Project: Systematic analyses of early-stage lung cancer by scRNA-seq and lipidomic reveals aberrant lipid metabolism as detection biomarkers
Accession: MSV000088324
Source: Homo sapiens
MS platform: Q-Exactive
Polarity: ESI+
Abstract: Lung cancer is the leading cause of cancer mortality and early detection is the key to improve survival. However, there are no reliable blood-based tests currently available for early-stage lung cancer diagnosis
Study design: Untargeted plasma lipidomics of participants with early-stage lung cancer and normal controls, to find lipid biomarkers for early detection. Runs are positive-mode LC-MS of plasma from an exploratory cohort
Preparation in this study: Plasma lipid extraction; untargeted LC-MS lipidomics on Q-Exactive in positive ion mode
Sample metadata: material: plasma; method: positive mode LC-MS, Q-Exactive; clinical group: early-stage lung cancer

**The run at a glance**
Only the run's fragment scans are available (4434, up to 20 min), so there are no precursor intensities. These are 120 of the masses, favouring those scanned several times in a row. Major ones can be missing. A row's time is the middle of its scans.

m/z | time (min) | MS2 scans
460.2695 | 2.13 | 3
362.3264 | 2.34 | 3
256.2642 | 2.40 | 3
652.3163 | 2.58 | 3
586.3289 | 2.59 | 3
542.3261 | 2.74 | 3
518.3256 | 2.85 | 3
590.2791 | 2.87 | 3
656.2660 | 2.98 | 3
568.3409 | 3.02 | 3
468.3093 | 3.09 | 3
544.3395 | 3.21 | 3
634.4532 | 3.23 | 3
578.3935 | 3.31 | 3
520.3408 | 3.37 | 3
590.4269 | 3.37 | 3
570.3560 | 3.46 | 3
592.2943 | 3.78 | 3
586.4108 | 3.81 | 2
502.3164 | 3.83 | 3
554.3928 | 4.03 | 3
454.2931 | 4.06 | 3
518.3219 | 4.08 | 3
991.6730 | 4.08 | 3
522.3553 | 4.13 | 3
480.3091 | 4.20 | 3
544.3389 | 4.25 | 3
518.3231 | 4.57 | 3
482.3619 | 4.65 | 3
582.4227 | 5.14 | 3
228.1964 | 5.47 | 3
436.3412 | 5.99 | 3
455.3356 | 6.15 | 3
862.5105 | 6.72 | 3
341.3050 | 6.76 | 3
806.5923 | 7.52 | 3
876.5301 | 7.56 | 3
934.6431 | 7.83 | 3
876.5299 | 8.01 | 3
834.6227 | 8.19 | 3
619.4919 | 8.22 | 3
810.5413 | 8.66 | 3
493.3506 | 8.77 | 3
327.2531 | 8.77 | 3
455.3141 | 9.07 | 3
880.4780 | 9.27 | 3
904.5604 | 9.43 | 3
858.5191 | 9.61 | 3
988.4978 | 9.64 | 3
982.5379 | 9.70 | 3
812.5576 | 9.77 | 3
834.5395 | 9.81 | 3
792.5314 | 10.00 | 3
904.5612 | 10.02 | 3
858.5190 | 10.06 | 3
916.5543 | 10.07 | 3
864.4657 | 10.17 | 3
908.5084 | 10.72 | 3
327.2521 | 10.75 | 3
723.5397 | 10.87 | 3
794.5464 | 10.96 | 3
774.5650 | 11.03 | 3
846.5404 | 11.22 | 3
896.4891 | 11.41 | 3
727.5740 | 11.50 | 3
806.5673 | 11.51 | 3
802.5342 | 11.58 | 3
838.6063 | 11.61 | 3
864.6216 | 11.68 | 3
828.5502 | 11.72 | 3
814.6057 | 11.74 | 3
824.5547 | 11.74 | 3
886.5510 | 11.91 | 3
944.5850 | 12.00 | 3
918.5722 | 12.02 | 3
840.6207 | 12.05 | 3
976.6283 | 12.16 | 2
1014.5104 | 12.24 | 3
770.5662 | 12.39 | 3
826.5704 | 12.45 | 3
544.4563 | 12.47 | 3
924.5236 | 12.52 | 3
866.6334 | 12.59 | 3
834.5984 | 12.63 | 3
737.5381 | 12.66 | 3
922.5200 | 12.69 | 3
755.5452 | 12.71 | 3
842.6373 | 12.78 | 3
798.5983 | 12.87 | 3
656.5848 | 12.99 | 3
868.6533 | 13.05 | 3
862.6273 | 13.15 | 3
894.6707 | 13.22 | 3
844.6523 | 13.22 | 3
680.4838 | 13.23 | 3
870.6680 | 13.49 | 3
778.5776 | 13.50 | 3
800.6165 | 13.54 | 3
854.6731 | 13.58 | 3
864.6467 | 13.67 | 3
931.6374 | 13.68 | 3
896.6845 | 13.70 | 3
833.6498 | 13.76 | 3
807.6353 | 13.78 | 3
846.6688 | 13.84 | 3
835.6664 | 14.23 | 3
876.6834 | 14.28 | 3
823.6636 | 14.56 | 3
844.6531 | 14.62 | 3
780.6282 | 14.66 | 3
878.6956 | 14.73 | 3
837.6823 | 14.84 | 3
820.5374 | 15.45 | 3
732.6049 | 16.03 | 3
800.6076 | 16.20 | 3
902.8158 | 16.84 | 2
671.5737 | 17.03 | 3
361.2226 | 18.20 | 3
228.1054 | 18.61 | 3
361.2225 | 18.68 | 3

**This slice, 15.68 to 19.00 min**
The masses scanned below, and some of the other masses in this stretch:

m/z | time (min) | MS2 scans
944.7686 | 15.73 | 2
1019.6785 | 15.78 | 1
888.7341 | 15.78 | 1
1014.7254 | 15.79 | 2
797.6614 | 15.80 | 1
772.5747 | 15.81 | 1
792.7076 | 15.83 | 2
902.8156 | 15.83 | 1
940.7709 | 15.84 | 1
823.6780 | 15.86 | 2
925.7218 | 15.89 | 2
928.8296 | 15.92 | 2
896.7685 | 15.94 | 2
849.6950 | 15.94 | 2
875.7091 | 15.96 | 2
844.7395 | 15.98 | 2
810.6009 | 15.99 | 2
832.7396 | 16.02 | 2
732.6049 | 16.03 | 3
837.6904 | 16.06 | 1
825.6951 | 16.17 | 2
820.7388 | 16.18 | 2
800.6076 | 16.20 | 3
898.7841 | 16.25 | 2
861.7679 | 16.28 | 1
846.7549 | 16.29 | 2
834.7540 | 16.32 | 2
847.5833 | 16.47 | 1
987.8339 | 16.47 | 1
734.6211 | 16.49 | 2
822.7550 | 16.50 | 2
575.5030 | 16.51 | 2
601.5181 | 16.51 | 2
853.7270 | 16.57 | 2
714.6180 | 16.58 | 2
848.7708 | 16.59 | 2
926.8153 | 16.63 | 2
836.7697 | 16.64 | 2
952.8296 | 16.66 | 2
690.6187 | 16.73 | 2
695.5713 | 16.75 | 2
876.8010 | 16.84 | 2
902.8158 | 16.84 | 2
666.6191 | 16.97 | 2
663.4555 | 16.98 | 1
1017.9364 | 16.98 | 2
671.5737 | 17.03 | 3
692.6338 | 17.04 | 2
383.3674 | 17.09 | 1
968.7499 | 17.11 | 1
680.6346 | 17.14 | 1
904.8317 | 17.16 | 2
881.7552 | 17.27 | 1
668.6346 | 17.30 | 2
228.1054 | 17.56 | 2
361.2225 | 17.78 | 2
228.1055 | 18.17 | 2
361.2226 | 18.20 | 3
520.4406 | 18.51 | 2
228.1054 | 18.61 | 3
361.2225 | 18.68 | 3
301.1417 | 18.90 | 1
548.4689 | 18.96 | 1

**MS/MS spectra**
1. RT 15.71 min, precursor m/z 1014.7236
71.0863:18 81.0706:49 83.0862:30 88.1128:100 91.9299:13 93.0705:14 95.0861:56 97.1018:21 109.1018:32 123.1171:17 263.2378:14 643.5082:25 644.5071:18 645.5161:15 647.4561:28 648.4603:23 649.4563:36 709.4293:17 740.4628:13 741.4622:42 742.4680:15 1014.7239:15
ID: By mass alone: 109.1018 C8H13+, 97.1018 C7H13+, 95.0861 C7H11+, 93.0705 C7H9+, 88.1128 C5H14N+, 83.0862 C6H11+, 81.0706 C6H9+, 71.0863 C5H11+.

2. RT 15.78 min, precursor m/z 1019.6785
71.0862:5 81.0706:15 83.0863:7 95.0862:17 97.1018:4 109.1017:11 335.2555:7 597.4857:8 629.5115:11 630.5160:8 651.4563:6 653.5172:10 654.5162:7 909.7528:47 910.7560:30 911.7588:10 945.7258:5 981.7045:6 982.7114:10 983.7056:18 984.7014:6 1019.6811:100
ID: Losses from the precursor: HCl to 983.7056. By mass alone: 109.1017 C8H13+, 97.1018 C7H13+, 95.0862 C7H11+, 83.0863 C6H11+, 81.0706 C6H9+, 71.0862 C5H11+.

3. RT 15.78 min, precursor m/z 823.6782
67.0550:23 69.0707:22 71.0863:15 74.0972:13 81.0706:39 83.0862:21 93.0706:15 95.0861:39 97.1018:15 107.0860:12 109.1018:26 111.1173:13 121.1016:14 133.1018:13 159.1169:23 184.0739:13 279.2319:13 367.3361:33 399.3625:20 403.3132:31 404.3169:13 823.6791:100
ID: By mass alone: 133.1018 C10H13+, 121.1016 C9H13+, 111.1173 C8H15+, 109.1018 C8H13+, 107.0860 C8H11+, 97.1018 C7H13+, 95.0861 C7H11+, 93.0706 C7H9+, 83.0862 C6H11+, 81.0706 C6H9+, 74.0972 C4H12N+, 71.0863 C5H11+, 69.0707 C5H9+, 67.0550 C5H7+.

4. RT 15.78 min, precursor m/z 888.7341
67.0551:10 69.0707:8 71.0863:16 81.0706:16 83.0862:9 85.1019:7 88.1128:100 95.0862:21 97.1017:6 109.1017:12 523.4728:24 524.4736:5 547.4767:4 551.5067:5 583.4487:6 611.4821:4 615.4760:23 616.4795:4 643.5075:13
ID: By mass alone: 109.1017 C8H13+, 97.1017 C7H13+, 95.0862 C7H11+, 88.1128 C5H14N+, 85.1019 C6H13+, 83.0862 C6H11+, 81.0706 C6H9+, 71.0863 C5H11+, 69.0707 C5H9+, 67.0551 C5H7+.

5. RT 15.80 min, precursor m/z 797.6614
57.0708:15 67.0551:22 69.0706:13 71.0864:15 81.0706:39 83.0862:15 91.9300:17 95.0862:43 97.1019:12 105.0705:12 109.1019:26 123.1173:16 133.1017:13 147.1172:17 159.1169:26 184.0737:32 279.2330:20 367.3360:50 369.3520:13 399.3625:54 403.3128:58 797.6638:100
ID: By mass alone: 133.1017 C10H13+, 123.1173 C9H15+, 109.1019 C8H13+, 105.0705 C8H9+, 97.1019 C7H13+, 95.0862 C7H11+, 83.0862 C6H11+, 81.0706 C6H9+, 71.0864 C5H11+, 69.0706 C5H9+, 67.0551 C5H7+, 57.0708 C4H9+.

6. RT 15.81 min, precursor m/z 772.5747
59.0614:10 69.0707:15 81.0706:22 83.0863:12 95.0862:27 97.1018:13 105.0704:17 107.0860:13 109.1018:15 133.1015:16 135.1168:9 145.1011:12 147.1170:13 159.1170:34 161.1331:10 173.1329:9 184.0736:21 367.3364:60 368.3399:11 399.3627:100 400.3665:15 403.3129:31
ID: By mass alone: 161.1331 C12H17+, 133.1015 C10H13+, 109.1018 C8H13+, 107.0860 C8H11+, 105.0704 C8H9+, 97.1018 C7H13+, 95.0862 C7H11+, 83.0863 C6H11+, 81.0706 C6H9+, 69.0707 C5H9+, 59.0614 C2H7N2+.

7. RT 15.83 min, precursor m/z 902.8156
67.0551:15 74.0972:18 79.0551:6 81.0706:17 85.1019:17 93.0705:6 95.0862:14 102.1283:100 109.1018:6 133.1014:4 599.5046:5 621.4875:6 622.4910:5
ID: Ion formula probably C57H108NO6+. Confidence 0.82.
Fragment ions: 67.0551 C5H7+; 79.0551 C6H7+; 81.0706 C6H9+; 85.1019 C6H13+; 93.0705 C7H9+; 95.0862 C7H11+; 109.1018 C8H13+; 133.1014 C10H13+

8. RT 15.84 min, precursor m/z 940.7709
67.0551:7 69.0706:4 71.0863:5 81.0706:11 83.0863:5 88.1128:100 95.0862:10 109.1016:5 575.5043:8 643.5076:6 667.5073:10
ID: Ion formula probably C57H107KNO6+. This ion alone may not settle the call. Confidence 0.52.
Fragment ions: 67.0551 C5H7+; 69.0706 C5H9+; 71.0863 C5H11+; 81.0706 C6H9+; 83.0863 C6H11+; 88.1128 C5H14N+; 95.0862 C7H11+; 109.1016 C8H13+; 575.5043 C37H67O4+; 643.5076 C39H72KO4+; 667.5073 C41H72KO4+

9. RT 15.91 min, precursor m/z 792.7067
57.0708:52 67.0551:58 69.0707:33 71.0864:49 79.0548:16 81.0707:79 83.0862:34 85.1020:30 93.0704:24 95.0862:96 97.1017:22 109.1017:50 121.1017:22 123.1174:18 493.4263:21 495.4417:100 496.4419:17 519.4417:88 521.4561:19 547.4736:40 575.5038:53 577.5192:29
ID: [M+NH4]+ of TG 46:2, C49H90O6 (rule-based lipid annotation). Only the total of carbons and double bonds is known.
Fragment ions: 57.0708 C4H9+; 67.0551 C5H7+; 69.0707 C5H9+; 71.0864 C5H11+; 79.0548 C6H7+; 81.0707 C6H9+; 83.0862 C6H11+; 85.1020 C6H13+; 93.0704 C7H9+; 95.0862 C7H11+; 97.1017 C7H13+; 109.1017 C8H13+; 121.1017 C9H13+; 123.1174 C9H15+; 493.4263 C31H57O4+; 495.4417 C31H59O4+; 496.4419 C30H58NO4+; 519.4417 C33H59O4+; 521.4561 C33H61O4+; 547.4736 C35H63O4+; 575.5038 C37H67O4+; 577.5192 C37H69O4+

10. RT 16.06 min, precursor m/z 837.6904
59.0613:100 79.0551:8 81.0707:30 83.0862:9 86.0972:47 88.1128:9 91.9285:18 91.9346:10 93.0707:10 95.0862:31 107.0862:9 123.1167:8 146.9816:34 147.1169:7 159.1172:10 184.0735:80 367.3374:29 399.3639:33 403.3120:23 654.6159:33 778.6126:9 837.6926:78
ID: By mass alone: 107.0862 C8H11+, 95.0862 C7H11+, 93.0707 C7H9+, 88.1128 C5H14N+, 86.0972 C5H12N+, 83.0862 C6H11+, 81.0707 C6H9+, 79.0551 C6H7+, 59.0613 C2H7N2+.

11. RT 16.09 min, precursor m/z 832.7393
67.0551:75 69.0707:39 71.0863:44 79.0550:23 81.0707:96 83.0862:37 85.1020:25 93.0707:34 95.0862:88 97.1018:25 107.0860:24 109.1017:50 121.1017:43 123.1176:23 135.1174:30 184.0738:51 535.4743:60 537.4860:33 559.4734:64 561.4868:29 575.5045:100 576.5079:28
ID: Level 3: TG 49:3 | C52H94O6 | [M+NH4]+. Sum composition; the individual chains are not resolved.
Fragment ions: 67.0551 C5H7+; 69.0707 C5H9+; 71.0863 C5H11+; 79.0550 C6H7+; 81.0707 C6H9+; 83.0862 C6H11+; 85.1020 C6H13+; 93.0707 C7H9+; 95.0862 C7H11+; 97.1018 C7H13+; 107.0860 C8H11+; 109.1017 C8H13+; 121.1017 C9H13+; 123.1176 C9H15+; 135.1174 C10H15+; 535.4743 C34H63O4+; 559.4734 C36H63O4+; 561.4868 C36H65O4+; 575.5045 C37H67O4+

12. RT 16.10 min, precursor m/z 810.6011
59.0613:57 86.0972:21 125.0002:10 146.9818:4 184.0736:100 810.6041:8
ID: Likely formula C46H84NO8P ([M+H]+, ion C46H85NO8P+). This scan alone may not settle the call. Confidence 0.85.
Fragment ions: 86.0972 C5H12N+; 125.0002 C2H6O4P+; 184.0736 C5H15NO4P+; 810.6041 precursor

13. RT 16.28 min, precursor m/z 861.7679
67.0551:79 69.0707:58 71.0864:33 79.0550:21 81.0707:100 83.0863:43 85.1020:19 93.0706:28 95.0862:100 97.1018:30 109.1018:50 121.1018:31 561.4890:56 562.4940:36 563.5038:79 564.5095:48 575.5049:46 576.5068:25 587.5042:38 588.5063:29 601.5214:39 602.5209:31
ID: Ion formula probably C53H101N2O6+. This ion alone may not settle the call. Confidence 0.83.
Fragment ions: 67.0551 C5H7+; 69.0707 C5H9+; 71.0864 C5H11+; 79.0550 C6H7+; 81.0707 C6H9+; 83.0863 C6H11+; 85.1020 C6H13+; 93.0706 C7H9+; 95.0862 C7H11+; 97.1018 C7H13+; 109.1018 C8H13+; 121.1018 C9H13+; 588.5063 C37H66NO4+; 602.5209 C38H68NO4+

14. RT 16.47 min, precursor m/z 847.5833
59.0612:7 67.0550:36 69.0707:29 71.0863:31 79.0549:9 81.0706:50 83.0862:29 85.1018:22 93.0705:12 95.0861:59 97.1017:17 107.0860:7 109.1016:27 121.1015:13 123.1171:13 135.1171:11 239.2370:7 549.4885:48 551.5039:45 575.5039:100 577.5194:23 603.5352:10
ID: By mass alone: 121.1015 C9H13+, 109.1016 C8H13+, 107.0860 C8H11+, 97.1017 C7H13+, 95.0861 C7H11+, 93.0705 C7H9+, 85.1018 C6H13+, 83.0862 C6H11+, 81.0706 C6H9+, 79.0549 C6H7+, 71.0863 C5H11+, 69.0707 C5H9+, 67.0550 C5H7+, 59.0612 C2H7N2+.

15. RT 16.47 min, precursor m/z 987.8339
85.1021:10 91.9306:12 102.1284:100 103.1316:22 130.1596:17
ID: Ion formula probably C63H112NaO6+. This ion alone may not settle the call. Some main peaks are unassigned, so the spectrum may be mixed.

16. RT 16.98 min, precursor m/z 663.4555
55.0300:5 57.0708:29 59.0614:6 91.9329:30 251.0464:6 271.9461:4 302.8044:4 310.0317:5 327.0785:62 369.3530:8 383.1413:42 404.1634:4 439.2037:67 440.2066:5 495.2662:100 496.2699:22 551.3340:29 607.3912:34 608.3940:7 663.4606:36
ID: Likely Tris(2,4-di-tert-butylphenyl)phosphate, CC(C)(C)c1ccc(OP(=O)(Oc2ccc(C(C)(C)C)cc2C(C)(C)C)Oc2ccc(C(C)(C)C)cc2C(C)(C)C)c(C(C)(C)C)c1 or a close isomer (C42H63O4P, [M+H]+). Confidence 0.77.
Fragment ions: 57.0708 C4H9+; 251.0464 C12H12O4P+; 327.0785 C18H16O4P+; 369.3530 C27H45+; 383.1413 C22H24O4P+; 439.2037 C26H32O4P+; 495.2662 C30H40O4P+; 551.3340 C34H48O4P+; 607.3912 C38H56O4P+ (C4H8 lost); 663.4606 precursor
Ranked candidates for C42H63O4P [M+H]+: 44% Tris(2,4-di-tert-butylphenyl)phosphate, CC(C)(C)c1ccc(OP(=O)(Oc2ccc(C(C)(C)C)cc2C(C)(C)C)Oc2ccc(C(C)(C)C)cc2C(C)(C)C)c(C(C)(C)C)c1; 56% none of these

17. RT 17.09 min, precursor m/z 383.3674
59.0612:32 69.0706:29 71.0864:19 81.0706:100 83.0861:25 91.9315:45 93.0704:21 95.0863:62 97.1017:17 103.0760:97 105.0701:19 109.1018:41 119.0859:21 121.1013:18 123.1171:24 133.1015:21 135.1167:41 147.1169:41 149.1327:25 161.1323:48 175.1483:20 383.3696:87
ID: The ion is C28H47+. This scan alone may not settle the call. Confidence 0.98.
Fragment ions: 69.0706 C5H9+; 71.0864 C5H11+; 81.0706 C6H9+; 83.0861 C6H11+; 93.0704 C7H9+; 95.0863 C7H11+; 97.1017 C7H13+; 105.0701 C8H9+; 109.1018 C8H13+; 119.0859 C9H11+; 121.1013 C9H13+; 123.1171 C9H15+; 133.1015 C10H13+; 135.1167 C10H15+; 147.1169 C11H15+; 149.1327 C11H17+; 161.1323 C12H17+; 175.1483 C13H19+; 383.3696 precursor
Ranked candidates: 23% Campesterol, CC(C)C(C)CCC(C)C1CCC2C3CC=C4CC(O)CCC4(C)C3CCC12C as [M+H-H2O]+; 3% 6alpha-hydroxycampestanol, CC(C)C(C)CCC(C)C1CCC2C3CC(O)C4CC(O)CCC4(C)C3CCC12C as [M+H-2H2O]+; 74% none of these

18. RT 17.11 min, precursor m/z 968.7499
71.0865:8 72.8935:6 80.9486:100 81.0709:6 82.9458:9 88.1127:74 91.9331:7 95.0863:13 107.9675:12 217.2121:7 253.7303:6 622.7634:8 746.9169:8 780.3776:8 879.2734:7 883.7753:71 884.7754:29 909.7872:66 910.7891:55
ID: By mass alone: 95.0863 C7H11+, 88.1127 C5H14N+, 81.0709 C6H9+, 71.0865 C5H11+.

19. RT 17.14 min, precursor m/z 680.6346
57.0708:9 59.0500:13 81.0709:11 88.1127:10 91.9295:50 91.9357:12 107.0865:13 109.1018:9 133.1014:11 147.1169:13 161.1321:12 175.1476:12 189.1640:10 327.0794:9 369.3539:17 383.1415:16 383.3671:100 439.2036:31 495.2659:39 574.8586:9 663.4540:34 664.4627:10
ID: Likely formula C46H78O2 ([M+NH4]+, ion C46H82NO2+). Confidence 0.80.
Fragment ions: 57.0708 C4H9+; 59.0500 C3H7O+; 81.0709 C6H9+; 107.0865 C8H11+; 109.1018 C8H13+; 133.1014 C10H13+; 147.1169 C11H15+; 161.1321 C12H17+; 189.1640 C14H21+; 369.3539 C27H45+; 383.3671 C28H47+
Ranked candidates for C46H78O2 [M+NH4]+: 10% CCC=CCC=CCC=CCCCCCCCC(=O)OC1CCC2(C)C(CCC3C2CCC2(C)C(C(C)CCC(C)C(C)C)CCC32)C1; 9% CCCCCCC=CCCCCCCCCCC(=O)OC1CCC2(C)C(=CCC3C2CCC2(C)C(C(C)C=CC(C)C(C)C)CCC32)C1; 5% CCC=CCC=CCCCCCCCCCC(=O)OC1CCC2(C)C(=CCC3C2CCC2(C)C(C(C)CCC(CC)C(C)C)CCC32)C1; 5% CCCCCC=CCC=CCCCCCCCC(=O)OC1CCC2(C)C(=CCC3C2CCC2(C)C(C(C)CCCCC(C)C)CCC32)C1; 4% CCCCCCC=CC=CCCCCCCCC(=O)OC1CCC2(C)C(=CCC3C2CCC2(C)C(C(C)CCC(C)C(C)C)CCC32)C1; 67% none of these

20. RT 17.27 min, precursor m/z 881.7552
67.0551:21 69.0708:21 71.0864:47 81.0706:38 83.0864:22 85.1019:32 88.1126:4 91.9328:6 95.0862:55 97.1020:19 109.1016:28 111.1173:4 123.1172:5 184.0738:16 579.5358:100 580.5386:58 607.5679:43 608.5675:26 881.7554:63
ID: Ion formula probably C55H102NaO6+. Confidence 0.72.
Fragment ions: 67.0551 C5H7+; 69.0708 C5H9+; 71.0864 C5H11+; 81.0706 C6H9+; 83.0864 C6H11+; 85.1019 C6H13+; 95.0862 C7H11+; 97.1020 C7H13+; 109.1016 C8H13+; 111.1173 C8H15+; 123.1172 C9H15+; 881.7554 precursor

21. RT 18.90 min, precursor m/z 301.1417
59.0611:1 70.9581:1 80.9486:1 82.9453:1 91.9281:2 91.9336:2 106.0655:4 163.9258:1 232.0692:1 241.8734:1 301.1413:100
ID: By mass alone: 106.0655 C7H8N+, 59.0611 C2H7N2+.

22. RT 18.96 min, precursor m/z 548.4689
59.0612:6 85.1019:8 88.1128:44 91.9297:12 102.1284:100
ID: By mass alone: 102.1284 C6H16N+, 88.1128 C5H14N+, 85.1019 C6H13+. Tentative formulas, best first: C34H62NO4+, score 0.59.

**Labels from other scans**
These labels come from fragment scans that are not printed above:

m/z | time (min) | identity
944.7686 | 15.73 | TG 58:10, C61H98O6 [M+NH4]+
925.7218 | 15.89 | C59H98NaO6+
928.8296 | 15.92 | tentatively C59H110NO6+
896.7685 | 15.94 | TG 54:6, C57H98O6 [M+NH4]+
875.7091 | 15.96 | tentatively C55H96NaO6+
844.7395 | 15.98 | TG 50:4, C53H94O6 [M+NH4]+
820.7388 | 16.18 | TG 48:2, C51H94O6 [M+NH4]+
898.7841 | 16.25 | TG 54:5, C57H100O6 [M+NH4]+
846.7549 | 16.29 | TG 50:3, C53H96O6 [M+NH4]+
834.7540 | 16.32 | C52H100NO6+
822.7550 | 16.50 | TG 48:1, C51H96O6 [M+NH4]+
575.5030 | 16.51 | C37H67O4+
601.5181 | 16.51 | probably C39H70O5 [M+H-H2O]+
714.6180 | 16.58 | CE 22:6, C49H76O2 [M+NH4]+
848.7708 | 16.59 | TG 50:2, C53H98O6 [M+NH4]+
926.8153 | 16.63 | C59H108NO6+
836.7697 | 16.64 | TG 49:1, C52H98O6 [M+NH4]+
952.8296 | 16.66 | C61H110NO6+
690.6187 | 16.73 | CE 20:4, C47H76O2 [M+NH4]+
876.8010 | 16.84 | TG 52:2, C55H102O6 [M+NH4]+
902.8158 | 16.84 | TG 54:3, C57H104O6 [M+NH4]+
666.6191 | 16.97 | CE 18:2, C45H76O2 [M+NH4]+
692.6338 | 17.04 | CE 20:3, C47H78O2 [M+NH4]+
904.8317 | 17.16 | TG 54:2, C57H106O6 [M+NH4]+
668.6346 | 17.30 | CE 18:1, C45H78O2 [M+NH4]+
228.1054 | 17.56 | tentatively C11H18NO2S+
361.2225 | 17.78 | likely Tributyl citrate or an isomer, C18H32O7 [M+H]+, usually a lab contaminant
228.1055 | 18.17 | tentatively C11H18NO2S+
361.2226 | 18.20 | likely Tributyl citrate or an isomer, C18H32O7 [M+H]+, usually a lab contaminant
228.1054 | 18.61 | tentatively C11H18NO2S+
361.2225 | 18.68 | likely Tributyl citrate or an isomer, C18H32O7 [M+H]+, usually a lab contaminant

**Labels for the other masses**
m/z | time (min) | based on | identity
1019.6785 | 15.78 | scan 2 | not assigned
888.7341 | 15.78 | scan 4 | not assigned
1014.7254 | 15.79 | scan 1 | not assigned
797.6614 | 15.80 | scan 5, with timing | probably [M+Na]+ of the molecule that gives 792.7076 (TG 46:2)
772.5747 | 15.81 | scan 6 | not assigned
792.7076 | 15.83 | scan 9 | TG 46:2, C49H90O6 [M+NH4]+
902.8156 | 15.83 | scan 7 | tentatively C57H108NO6+
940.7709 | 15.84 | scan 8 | tentatively C57H107KNO6+
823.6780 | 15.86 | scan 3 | not assigned
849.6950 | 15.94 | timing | probably [M+Na]+ of the molecule that gives 844.7395 (TG 50:4)
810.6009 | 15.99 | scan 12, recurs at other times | probably C46H84NO8P [M+H]+ (perhaps background, or a peak's tail)
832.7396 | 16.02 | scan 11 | TG 49:3, C52H94O6 [M+NH4]+
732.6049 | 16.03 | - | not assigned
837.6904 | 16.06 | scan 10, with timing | probably [M+Na]+ of the molecule that gives 832.7396 (TG 49:3)
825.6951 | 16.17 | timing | probably [M+Na]+ of the molecule that gives 820.7388 (TG 48:2)
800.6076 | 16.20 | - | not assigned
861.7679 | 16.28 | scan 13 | tentatively C53H101N2O6+
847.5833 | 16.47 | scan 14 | not assigned
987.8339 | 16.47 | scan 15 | tentatively C63H112NaO6+ (the spectrum may be mixed)
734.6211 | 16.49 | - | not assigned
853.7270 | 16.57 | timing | probably [M+Na]+ of the molecule that gives 848.7708 (TG 50:2)
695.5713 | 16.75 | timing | probably [M+Na]+ of the molecule that gives 690.6187 (CE 20:4)
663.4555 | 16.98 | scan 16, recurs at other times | likely Tris(2,4-di-tert-butylphenyl)phosphate or an isomer, C42H63O4P [M+H]+, usually a lab contaminant (perhaps background, or a peak's tail)
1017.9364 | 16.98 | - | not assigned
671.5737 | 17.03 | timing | probably [M+Na]+ of the molecule that gives 666.6191 (CE 18:2)
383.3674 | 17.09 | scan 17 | probably C28H47+
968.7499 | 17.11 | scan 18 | not assigned
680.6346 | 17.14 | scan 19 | probably C46H78O2 [M+NH4]+
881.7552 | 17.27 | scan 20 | tentatively C55H102NaO6+
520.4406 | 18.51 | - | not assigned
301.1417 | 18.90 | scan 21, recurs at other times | not assigned (perhaps background, or a peak's tail)
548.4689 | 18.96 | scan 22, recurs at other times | not assigned (perhaps background, or a peak's tail)

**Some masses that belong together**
- At 15.83 min, 2 masses probably come from one molecule, TG 46:2 (C49H90O6): 792.7076 [M+NH4]+ and 797.6614 [M+Na]+.
- At 15.98 min, 2 masses probably come from one molecule, TG 50:4 (C53H94O6): 844.7395 [M+NH4]+ and 849.6950 [M+Na]+.
- At 16.02 min, 2 masses probably come from one molecule, TG 49:3 (C52H94O6): 832.7396 [M+NH4]+ and 837.6904 [M+Na]+.
- At 16.18 min, 2 masses probably come from one molecule, TG 48:2 (C51H94O6): 820.7388 [M+NH4]+ and 825.6951 [M+Na]+.
- At 16.59 min, 2 masses probably come from one molecule, TG 50:2 (C53H98O6): 848.7708 [M+NH4]+ and 853.7270 [M+Na]+.
- At 16.73 min, 2 masses probably come from one molecule, CE 20:4 (C47H76O2): 690.6187 [M+NH4]+ and 695.5713 [M+Na]+.
- At 16.97 min, 2 masses probably come from one molecule, CE 18:2 (C45H76O2): 666.6191 [M+NH4]+ and 671.5737 [M+Na]+.